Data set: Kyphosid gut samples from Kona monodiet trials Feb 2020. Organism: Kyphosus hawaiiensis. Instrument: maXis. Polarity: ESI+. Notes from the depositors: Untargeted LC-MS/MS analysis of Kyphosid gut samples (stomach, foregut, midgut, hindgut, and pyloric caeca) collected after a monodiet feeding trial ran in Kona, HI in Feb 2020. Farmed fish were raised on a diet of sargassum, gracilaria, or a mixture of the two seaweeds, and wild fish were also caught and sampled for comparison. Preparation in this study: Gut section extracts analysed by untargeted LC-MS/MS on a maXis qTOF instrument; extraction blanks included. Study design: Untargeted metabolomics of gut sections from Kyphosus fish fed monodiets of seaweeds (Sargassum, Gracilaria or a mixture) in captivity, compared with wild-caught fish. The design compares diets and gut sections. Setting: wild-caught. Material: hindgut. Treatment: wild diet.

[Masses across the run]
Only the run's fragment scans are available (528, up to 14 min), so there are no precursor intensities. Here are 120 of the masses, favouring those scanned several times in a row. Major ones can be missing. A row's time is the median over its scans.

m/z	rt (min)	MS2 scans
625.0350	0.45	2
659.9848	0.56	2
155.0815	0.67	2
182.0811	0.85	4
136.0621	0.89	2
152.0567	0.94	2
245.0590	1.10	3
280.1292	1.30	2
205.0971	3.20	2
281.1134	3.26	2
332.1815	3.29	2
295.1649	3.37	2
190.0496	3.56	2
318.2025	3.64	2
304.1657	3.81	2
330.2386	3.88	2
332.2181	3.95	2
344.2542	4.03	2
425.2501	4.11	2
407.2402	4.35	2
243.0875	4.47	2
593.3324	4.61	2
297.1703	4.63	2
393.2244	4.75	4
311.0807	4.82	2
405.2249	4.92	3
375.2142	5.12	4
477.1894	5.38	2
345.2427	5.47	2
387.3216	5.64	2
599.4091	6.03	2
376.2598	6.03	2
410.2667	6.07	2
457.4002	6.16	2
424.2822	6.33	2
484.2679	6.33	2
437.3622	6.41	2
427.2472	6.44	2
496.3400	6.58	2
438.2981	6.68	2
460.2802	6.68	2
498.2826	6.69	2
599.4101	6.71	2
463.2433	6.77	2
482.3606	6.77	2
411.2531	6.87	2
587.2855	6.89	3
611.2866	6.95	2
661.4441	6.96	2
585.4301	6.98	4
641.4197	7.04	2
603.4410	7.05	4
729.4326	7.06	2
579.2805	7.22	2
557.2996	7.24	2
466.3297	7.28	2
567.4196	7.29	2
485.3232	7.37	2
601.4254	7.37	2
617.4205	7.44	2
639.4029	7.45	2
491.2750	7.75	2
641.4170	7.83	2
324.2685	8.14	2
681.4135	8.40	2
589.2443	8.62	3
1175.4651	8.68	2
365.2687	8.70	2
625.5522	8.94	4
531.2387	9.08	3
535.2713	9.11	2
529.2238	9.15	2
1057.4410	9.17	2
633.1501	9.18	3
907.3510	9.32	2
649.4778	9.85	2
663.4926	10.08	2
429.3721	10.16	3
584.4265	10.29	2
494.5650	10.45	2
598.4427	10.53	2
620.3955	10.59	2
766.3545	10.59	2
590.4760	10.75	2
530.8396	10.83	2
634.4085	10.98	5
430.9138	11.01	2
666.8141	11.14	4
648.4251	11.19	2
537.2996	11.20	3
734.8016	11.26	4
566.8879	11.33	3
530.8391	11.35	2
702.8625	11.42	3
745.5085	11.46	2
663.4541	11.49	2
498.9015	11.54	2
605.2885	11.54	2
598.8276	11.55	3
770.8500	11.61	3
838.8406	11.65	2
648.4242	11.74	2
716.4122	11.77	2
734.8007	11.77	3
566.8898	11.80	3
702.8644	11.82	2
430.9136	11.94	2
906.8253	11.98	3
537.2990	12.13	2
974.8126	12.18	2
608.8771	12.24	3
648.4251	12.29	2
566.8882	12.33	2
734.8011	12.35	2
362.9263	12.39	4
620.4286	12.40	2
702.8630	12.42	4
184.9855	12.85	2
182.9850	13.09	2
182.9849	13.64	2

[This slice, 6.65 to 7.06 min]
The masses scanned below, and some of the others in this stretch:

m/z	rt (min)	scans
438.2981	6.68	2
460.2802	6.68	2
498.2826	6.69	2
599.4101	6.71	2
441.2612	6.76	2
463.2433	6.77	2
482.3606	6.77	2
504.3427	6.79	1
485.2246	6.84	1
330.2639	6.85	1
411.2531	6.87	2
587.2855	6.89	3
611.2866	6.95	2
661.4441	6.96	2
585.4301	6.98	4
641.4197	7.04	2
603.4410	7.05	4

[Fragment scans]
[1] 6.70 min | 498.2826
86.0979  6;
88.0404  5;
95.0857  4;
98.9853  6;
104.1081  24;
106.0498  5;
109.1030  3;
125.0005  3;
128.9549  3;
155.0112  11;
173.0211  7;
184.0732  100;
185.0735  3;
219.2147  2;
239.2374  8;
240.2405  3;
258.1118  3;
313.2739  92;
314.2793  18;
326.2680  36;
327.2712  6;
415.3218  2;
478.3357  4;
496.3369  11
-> Tentatively the lipid LPS 16:0 (C22H44NO9P, [M+H]+). (p = 0.68).
Peak assignments: 313.2739 C19H37O3+ loss of C3H8NO6P; 239.2374 C16H31O+; 184.0732 C5H15NO4P+; 173.0211 C3H10O6P+; 155.0112 C3H8O5P+; 106.0498 C3H8NO3+; 104.1081 C5H14NO+; 98.9853 H4O4P+; 88.0404 C3H6NO2+

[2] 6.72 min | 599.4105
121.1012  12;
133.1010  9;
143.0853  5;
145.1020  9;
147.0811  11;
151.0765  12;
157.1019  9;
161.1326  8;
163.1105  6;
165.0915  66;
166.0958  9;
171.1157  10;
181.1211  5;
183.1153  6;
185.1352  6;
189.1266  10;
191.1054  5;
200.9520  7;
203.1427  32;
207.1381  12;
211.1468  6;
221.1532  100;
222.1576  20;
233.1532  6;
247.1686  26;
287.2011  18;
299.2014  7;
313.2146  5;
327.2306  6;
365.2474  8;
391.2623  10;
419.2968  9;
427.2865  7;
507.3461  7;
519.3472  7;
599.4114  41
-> Ion formula probably C40H55O4+. (p = 0.76). Class: Prenol lipids.
Peak assignments: 599.4114 precursor; 519.3472 C34H47O4+ loss of C6H8; 507.3461 C33H47O4+ loss of C7H8; 427.2865 C27H39O4+ loss of C13H16; 419.2968 C29H39O2+ loss of C11H16O2; 365.2474 C25H33O2+; 299.2014 C20H27O2+; 287.2011 C19H27O2+; 233.1532 C15H21O2+; 221.1532 C14H21O2+; 207.1381 C13H19O2+; 203.1427 C14H19O+; 165.0915 C10H13O2+; 161.1326 C12H17+; 157.1019 C12H13+; 151.0765 C9H11O2+; 147.0811 C10H11O+; 145.1020 C11H13+; 143.0853 C11H11+; 133.1010 C10H13+; 121.1012 C9H13+

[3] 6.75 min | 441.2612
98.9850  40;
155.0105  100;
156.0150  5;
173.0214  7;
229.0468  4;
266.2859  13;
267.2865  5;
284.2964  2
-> Tentatively the lipid LPG O-14:1 (C20H41O8P, [M+H]+). (p = 0.55).
Peak assignments: 173.0214 C3H10O6P+; 155.0105 C3H8O5P+; 98.9850 H4O4P+

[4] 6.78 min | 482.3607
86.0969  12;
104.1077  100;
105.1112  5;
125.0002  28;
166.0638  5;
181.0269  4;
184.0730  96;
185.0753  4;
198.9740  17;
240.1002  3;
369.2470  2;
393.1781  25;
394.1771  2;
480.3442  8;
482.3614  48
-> Likely the lipid LPC O-16:0 (C24H52NO6P, [M+H]+). (p = 0.73).
Peak assignments: 482.3614 precursor; 184.0730 C5H15NO4P+; 166.0638 C5H13NO3P+; 125.0002 C2H6O4P+; 104.1077 C5H14NO+; 86.0969 C5H12N+

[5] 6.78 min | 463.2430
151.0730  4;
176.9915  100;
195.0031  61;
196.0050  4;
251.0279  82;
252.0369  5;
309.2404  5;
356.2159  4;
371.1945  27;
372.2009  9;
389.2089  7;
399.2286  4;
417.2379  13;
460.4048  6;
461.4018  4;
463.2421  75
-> Appears at about the same time as scan 3, and together they fit one molecule, C20H41O8P, as [M+H]+ there and [M+Na]+ here. So this ion is probably C20H41NaO8P+.

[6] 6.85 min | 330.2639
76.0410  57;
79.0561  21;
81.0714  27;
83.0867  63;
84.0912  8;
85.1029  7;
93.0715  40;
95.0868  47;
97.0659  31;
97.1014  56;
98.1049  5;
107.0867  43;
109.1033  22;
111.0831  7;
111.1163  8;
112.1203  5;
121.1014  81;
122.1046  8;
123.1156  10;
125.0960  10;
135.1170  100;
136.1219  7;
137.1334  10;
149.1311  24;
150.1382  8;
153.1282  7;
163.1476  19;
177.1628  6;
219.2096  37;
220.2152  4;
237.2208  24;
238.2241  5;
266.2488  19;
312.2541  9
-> Ion formula probably C18H36NO4+. The call may need more than this one scan. (p = 0.55).
Peak assignments: 312.2541 C18H34NO3+ loss of H2O; 266.2488 C17H32NO+ loss of CH2O2 + H2O; 237.2208 C16H29O+ loss of C2H7NO3; 163.1476 C12H19+; 153.1282 C10H17O+ loss of C8H19NO3; 137.1334 C10H17+ loss of C8H19NO4; 135.1170 C10H15+; 125.0960 C8H13O+; 121.1014 C9H13+; 111.1163 C8H15+; 107.0867 C8H11+; 97.1014 C7H13+; 97.0659 C6H9O+

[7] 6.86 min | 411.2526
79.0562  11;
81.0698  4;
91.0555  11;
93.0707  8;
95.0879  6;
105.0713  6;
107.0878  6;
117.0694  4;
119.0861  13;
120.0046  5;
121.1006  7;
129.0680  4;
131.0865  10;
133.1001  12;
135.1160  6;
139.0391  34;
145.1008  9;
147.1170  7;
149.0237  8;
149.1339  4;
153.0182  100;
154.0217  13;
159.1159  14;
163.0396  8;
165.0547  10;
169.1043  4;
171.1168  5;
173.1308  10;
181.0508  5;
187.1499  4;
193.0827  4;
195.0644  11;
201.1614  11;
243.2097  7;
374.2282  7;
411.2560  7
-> [M+H]+ of C26H34O4; a weak lead is CCC=CCC=CCC=CCC=CCC=CCCCC(=O)c1c(O)cc(O)cc1O or something close to it. (p = 0.52).
Chance of each structure: CCC=CCC=CCC=CCC=CCC=CCCCC(=O)c1c(O)cc(O)cc1O as [M+H]+ 0.37; CCCC(O)CC=CCC=CCC=CCC=CCCCC(=O)c1c(O)cc(O)cc1O as [M+H-H2O]+ 0.03; something else 0.60
Peak assignments: 411.2560 precursor; 181.0508 C9H9O4+; 171.1168 C13H15+; 165.0547 C9H9O3+; 163.0396 C9H7O3+; 153.0182 C7H5O4+; 149.0237 C8H5O3+; 147.1170 C11H15+; 145.1008 C11H13+; 139.0391 C7H7O3+; 131.0865 C10H11+; 121.1006 C9H13+; 119.0861 C9H11+; 117.0694 C9H9+; 93.0707 C7H9+

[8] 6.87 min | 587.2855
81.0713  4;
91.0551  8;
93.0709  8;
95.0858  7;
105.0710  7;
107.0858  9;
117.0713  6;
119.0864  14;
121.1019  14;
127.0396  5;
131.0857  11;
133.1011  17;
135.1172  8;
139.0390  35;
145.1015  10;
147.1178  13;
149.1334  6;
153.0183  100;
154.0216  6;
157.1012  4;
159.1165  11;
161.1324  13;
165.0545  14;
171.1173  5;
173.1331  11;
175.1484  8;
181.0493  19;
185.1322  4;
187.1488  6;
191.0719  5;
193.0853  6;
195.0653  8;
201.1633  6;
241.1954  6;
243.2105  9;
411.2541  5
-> Composition C32H43O10+; not identified further. (p = 0.92).
Peak assignments: 411.2541 C26H35O4+ loss of C6H8O6; 243.2105 C18H27+; 241.1954 C18H25+; 201.1633 C15H21+; 195.0653 C10H11O4+; 187.1488 C14H19+; 185.1322 C14H17+; 181.0493 C9H9O4+; 175.1484 C13H19+; 173.1331 C13H17+; 171.1173 C13H15+; 165.0545 C9H9O3+; 161.1324 C12H17+; 159.1165 C12H15+; 157.1012 C12H13+; 153.0183 C7H5O4+; 149.1334 C11H17+; 147.1178 C11H15+; 145.1015 C11H13+; 139.0390 C7H7O3+; 135.1172 C10H15+; 133.1011 C10H13+; 131.0857 C10H11+; 127.0396 C6H7O3+; 121.1019 C9H13+; 119.0864 C9H11+; 107.0858 C8H11+; 105.0710 C8H9+; 95.0858 C7H11+; 93.0709 C7H9+; 91.0551 C7H7+

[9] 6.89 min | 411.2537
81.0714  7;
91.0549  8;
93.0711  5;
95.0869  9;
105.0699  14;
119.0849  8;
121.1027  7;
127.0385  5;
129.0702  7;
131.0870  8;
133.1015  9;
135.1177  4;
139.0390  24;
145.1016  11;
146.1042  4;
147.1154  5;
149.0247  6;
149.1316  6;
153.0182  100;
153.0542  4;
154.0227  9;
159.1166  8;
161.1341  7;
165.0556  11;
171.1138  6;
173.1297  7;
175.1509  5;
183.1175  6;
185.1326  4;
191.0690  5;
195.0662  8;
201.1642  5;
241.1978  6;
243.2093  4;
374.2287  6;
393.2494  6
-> [M+H]+ of C26H34O4; a weak lead is CCC=CCC=CCC=CCC=CCC=CCCCC(=O)c1c(O)cc(O)cc1O or something close to it. (p = 0.52).
Chance of each structure: CCC=CCC=CCC=CCC=CCC=CCCCC(=O)c1c(O)cc(O)cc1O as [M+H]+ 0.37; CCCC(O)CC=CCC=CCC=CCC=CCCCC(=O)c1c(O)cc(O)cc1O as [M+H-H2O]+ 0.03; something else 0.60
Peak assignments: 201.1642 C15H21+; 195.0662 C10H11O4+; 185.1326 C14H17+; 183.1175 C14H15+; 165.0556 C9H9O3+; 159.1166 C12H15+; 153.0542 C8H9O3+; 153.0182 C7H5O4+; 145.1016 C11H13+; 139.0390 C7H7O3+; 135.1177 C10H15+; 133.1015 C10H13+; 129.0702 C10H9+; 127.0385 C6H7O3+; 119.0849 C9H11+; 105.0699 C8H9+; 91.0549 C7H7+

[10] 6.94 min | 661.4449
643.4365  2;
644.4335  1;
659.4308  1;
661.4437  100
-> Ion C40H62NaO6+, likely [M+Na]+ of C40H62O6; structure open. This scan alone may not settle the call. (p = 0.81).
Peak assignments: 661.4437 precursor; 643.4365 C40H60NaO5+ loss of H2O

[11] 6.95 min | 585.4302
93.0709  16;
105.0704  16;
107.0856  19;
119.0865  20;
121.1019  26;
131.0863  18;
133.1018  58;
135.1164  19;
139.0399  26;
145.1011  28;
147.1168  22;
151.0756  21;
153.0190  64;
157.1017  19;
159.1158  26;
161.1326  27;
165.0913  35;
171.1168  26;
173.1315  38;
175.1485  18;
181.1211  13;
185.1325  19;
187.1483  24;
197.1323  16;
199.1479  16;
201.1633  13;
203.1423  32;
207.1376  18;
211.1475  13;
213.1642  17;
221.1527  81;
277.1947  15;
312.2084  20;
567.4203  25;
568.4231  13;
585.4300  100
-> Ion C40H57O3+, likely [M+H]+ of C40H56O3; structure open. (p = 0.84). Class: Prenol lipids.
Chance of each structure for C40H56O3 [M+H]+: Antheraxanthin, CC(C=CC=C(C)C=CC1=C(C)CC(O)CC1(C)C)=CC=CC=C(C)C=CC=C(C)C=CC12OC1(C)CC(O)CC2(C)C 0.16; capsanthin, CC(C=CC=C(C)C=CC(=O)C1(C)CC(O)CC1(C)C)=CC=CC=C(C)C=CC=C(C)C=CC1=C(C)CC(O)CC1(C)C 0.08; something else 0.76
Peak assignments: 585.4300 precursor; 567.4203 C40H55O2+ loss of H2O; 312.2084 C21H28O2+•; 277.1947 C21H25+; 213.1642 C16H21+; 207.1376 C13H19O2+; 201.1633 C15H21+; 199.1479 C15H19+; 197.1323 C15H17+; 187.1483 C14H19+; 185.1325 C14H17+; 175.1485 C13H19+; 171.1168 C13H15+; 165.0913 C10H13O2+; 161.1326 C12H17+; 157.1017 C12H13+; 151.0756 C9H11O2+; 147.1168 C11H15+; 145.1011 C11H13+; 139.0399 C7H7O3+; 135.1164 C10H15+; 133.1018 C10H13+; 131.0863 C10H11+; 121.1019 C9H13+; 119.0865 C9H11+; 107.0856 C8H11+; 105.0704 C8H9+; 93.0709 C7H9+

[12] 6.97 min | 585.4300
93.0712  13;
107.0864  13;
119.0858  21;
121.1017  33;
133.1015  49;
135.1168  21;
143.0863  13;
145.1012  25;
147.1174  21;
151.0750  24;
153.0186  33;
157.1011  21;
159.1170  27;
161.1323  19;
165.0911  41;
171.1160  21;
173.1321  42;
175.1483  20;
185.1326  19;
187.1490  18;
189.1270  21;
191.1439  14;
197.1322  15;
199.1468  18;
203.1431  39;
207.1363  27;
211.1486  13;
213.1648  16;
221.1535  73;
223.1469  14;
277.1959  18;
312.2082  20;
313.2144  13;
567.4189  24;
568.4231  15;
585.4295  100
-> Ion C40H57O3+, likely [M+H]+ of C40H56O3; structure open. (p = 0.86).
Chance of each structure for C40H56O3 [M+H]+: Antheraxanthin, CC(C=CC=C(C)C=CC1=C(C)CC(O)CC1(C)C)=CC=CC=C(C)C=CC=C(C)C=CC12OC1(C)CC(O)CC2(C)C 0.16; capsanthin, CC(C=CC=C(C)C=CC(=O)C1(C)CC(O)CC1(C)C)=CC=CC=C(C)C=CC=C(C)C=CC1=C(C)CC(O)CC1(C)C 0.08; something else 0.76
Peak assignments: 585.4295 precursor; 567.4189 C40H55O2+ loss of H2O; 312.2082 C21H28O2+•; 277.1959 C21H25+; 221.1535 C14H21O2+; 213.1648 C16H21+; 211.1486 C16H19+; 203.1431 C14H19O+; 197.1322 C15H17+; 191.1439 C13H19O+; 189.1270 C13H17O+; 187.1490 C14H19+; 185.1326 C14H17+; 175.1483 C13H19+; 173.1321 C13H17+; 165.0911 C10H13O2+; 161.1323 C12H17+; 159.1170 C12H15+; 157.1011 C12H13+; 151.0750 C9H11O2+; 147.1174 C11H15+; 145.1012 C11H13+; 143.0863 C11H11+; 135.1168 C10H15+; 133.1015 C10H13+; 121.1017 C9H13+; 119.0858 C9H11+; 107.0864 C8H11+

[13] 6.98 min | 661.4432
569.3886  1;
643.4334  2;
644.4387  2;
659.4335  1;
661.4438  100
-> Ion formula probably C40H62NaO6+. This scan alone may not settle the call.

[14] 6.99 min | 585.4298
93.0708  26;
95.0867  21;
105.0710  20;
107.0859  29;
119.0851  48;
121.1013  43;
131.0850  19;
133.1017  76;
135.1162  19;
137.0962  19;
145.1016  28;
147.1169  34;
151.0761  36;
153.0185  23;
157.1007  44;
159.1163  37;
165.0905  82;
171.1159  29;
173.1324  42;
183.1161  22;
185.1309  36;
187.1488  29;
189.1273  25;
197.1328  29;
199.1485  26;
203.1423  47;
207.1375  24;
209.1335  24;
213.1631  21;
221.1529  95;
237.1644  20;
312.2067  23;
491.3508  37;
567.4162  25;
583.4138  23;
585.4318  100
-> Ion C40H57O3+, likely [M+H]+ of C40H56O3; structure open. (p = 0.85). Class: Prenol lipids.
Chance of each structure for C40H56O3 [M+H]+: Antheraxanthin, CC(C=CC=C(C)C=CC1=C(C)CC(O)CC1(C)C)=CC=CC=C(C)C=CC=C(C)C=CC12OC1(C)CC(O)CC2(C)C 0.16; capsanthin, CC(C=CC=C(C)C=CC(=O)C1(C)CC(O)CC1(C)C)=CC=CC=C(C)C=CC=C(C)C=CC1=C(C)CC(O)CC1(C)C 0.08; something else 0.76
Peak assignments: 585.4318 precursor; 237.1644 C18H21+; 209.1335 C16H17+; 207.1375 C13H19O2+; 199.1485 C15H19+; 197.1328 C15H17+; 189.1273 C13H17O+; 187.1488 C14H19+; 173.1324 C13H17+; 165.0905 C10H13O2+; 159.1163 C12H15+; 157.1007 C12H13+; 151.0761 C9H11O2+; 147.1169 C11H15+; 145.1016 C11H13+; 137.0962 C9H13O+; 135.1162 C10H15+; 133.1017 C10H13+; 131.0850 C10H11+; 121.1013 C9H13+; 119.0851 C9H11+; 107.0859 C8H11+; 105.0710 C8H9+; 93.0708 C7H9+

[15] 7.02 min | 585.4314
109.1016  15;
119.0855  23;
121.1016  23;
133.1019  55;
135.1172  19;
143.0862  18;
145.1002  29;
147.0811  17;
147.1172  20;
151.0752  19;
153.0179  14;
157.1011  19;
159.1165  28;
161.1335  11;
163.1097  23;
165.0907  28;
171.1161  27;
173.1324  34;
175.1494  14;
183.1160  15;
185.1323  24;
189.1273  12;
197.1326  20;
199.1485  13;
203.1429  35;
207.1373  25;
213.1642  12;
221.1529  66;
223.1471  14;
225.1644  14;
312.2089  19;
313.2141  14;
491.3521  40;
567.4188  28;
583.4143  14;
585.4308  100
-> Ion C40H57O3+, likely [M+H]+ of C40H56O3; structure open. (p = 0.85). Class: Prenol lipids.
Chance of each structure for C40H56O3 [M+H]+: Antheraxanthin, CC(C=CC=C(C)C=CC1=C(C)CC(O)CC1(C)C)=CC=CC=C(C)C=CC=C(C)C=CC12OC1(C)CC(O)CC2(C)C 0.16; capsanthin, CC(C=CC=C(C)C=CC(=O)C1(C)CC(O)CC1(C)C)=CC=CC=C(C)C=CC=C(C)C=CC1=C(C)CC(O)CC1(C)C 0.08; something else 0.76
Peak assignments: 585.4308 precursor; 567.4188 C40H55O2+ loss of H2O; 491.3521 C33H47O3+ loss of C7H10; 312.2089 C21H28O2+•; 225.1644 C17H21+; 213.1642 C16H21+; 207.1373 C13H19O2+; 203.1429 C14H19O+; 199.1485 C15H19+; 197.1326 C15H17+; 189.1273 C13H17O+; 185.1323 C14H17+; 175.1494 C13H19+; 173.1324 C13H17+; 165.0907 C10H13O2+; 161.1335 C12H17+; 159.1165 C12H15+; 157.1011 C12H13+; 151.0752 C9H11O2+; 147.1172 C11H15+; 147.0811 C10H11O+; 143.0862 C11H11+; 135.1172 C10H15+; 133.1019 C10H13+; 121.1016 C9H13+; 119.0855 C9H11+; 109.1016 C8H13+

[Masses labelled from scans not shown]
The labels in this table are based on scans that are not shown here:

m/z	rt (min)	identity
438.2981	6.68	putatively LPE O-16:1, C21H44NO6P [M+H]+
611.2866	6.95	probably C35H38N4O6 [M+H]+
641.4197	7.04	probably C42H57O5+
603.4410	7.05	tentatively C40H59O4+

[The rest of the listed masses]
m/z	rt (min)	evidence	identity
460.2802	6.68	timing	probably [M+Na]+ of the molecule that gives 438.2981 (putatively LPE O-16:1)
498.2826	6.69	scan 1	tentatively LPS 16:0, C22H44NO9P [M+H]+
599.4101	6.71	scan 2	tentatively C40H55O4+
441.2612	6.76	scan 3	tentatively LPG O-14:1, C20H41O8P [M+H]+
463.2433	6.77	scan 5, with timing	probably [M+Na]+ of the molecule that gives 441.2612 (tentatively LPG O-14:1)
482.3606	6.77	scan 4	likely LPC O-16:0, C24H52NO6P [M+H]+
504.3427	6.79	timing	probably [M+Na]+ of the molecule that gives 482.3606 (likely LPC O-16:0)
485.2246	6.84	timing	probably [M+2Na-H]+ of the molecule that gives 441.2612 (tentatively LPG O-14:1)
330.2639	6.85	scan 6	tentatively C18H36NO4+
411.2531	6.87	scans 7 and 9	tentatively CCC=CCC=CCC=CCC=CCC=CCCCC(=O)c1c(O)cc(O)cc1O or an isomer, C26H34O4 [M+H]+
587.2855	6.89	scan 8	C32H43O10+
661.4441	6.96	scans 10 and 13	probably C40H62O6 [M+Na]+
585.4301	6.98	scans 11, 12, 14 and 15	probably C40H56O3 [M+H]+

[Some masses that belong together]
- At 6.68 min, 2 masses probably come from one molecule, putatively LPE O-16:1 (C21H44NO6P): 438.2981 [M+H]+ and 460.2802 [M+Na]+.
- At 6.76 min, 3 masses probably come from one molecule, tentatively LPG O-14:1 (C20H41O8P): 441.2612 [M+H]+, 463.2433 [M+Na]+ and 485.2246 [M+2Na-H]+.
- At 6.77 min, 2 masses probably come from one molecule, likely LPC O-16:0 (C24H52NO6P): 482.3606 [M+H]+ and 504.3427 [M+Na]+.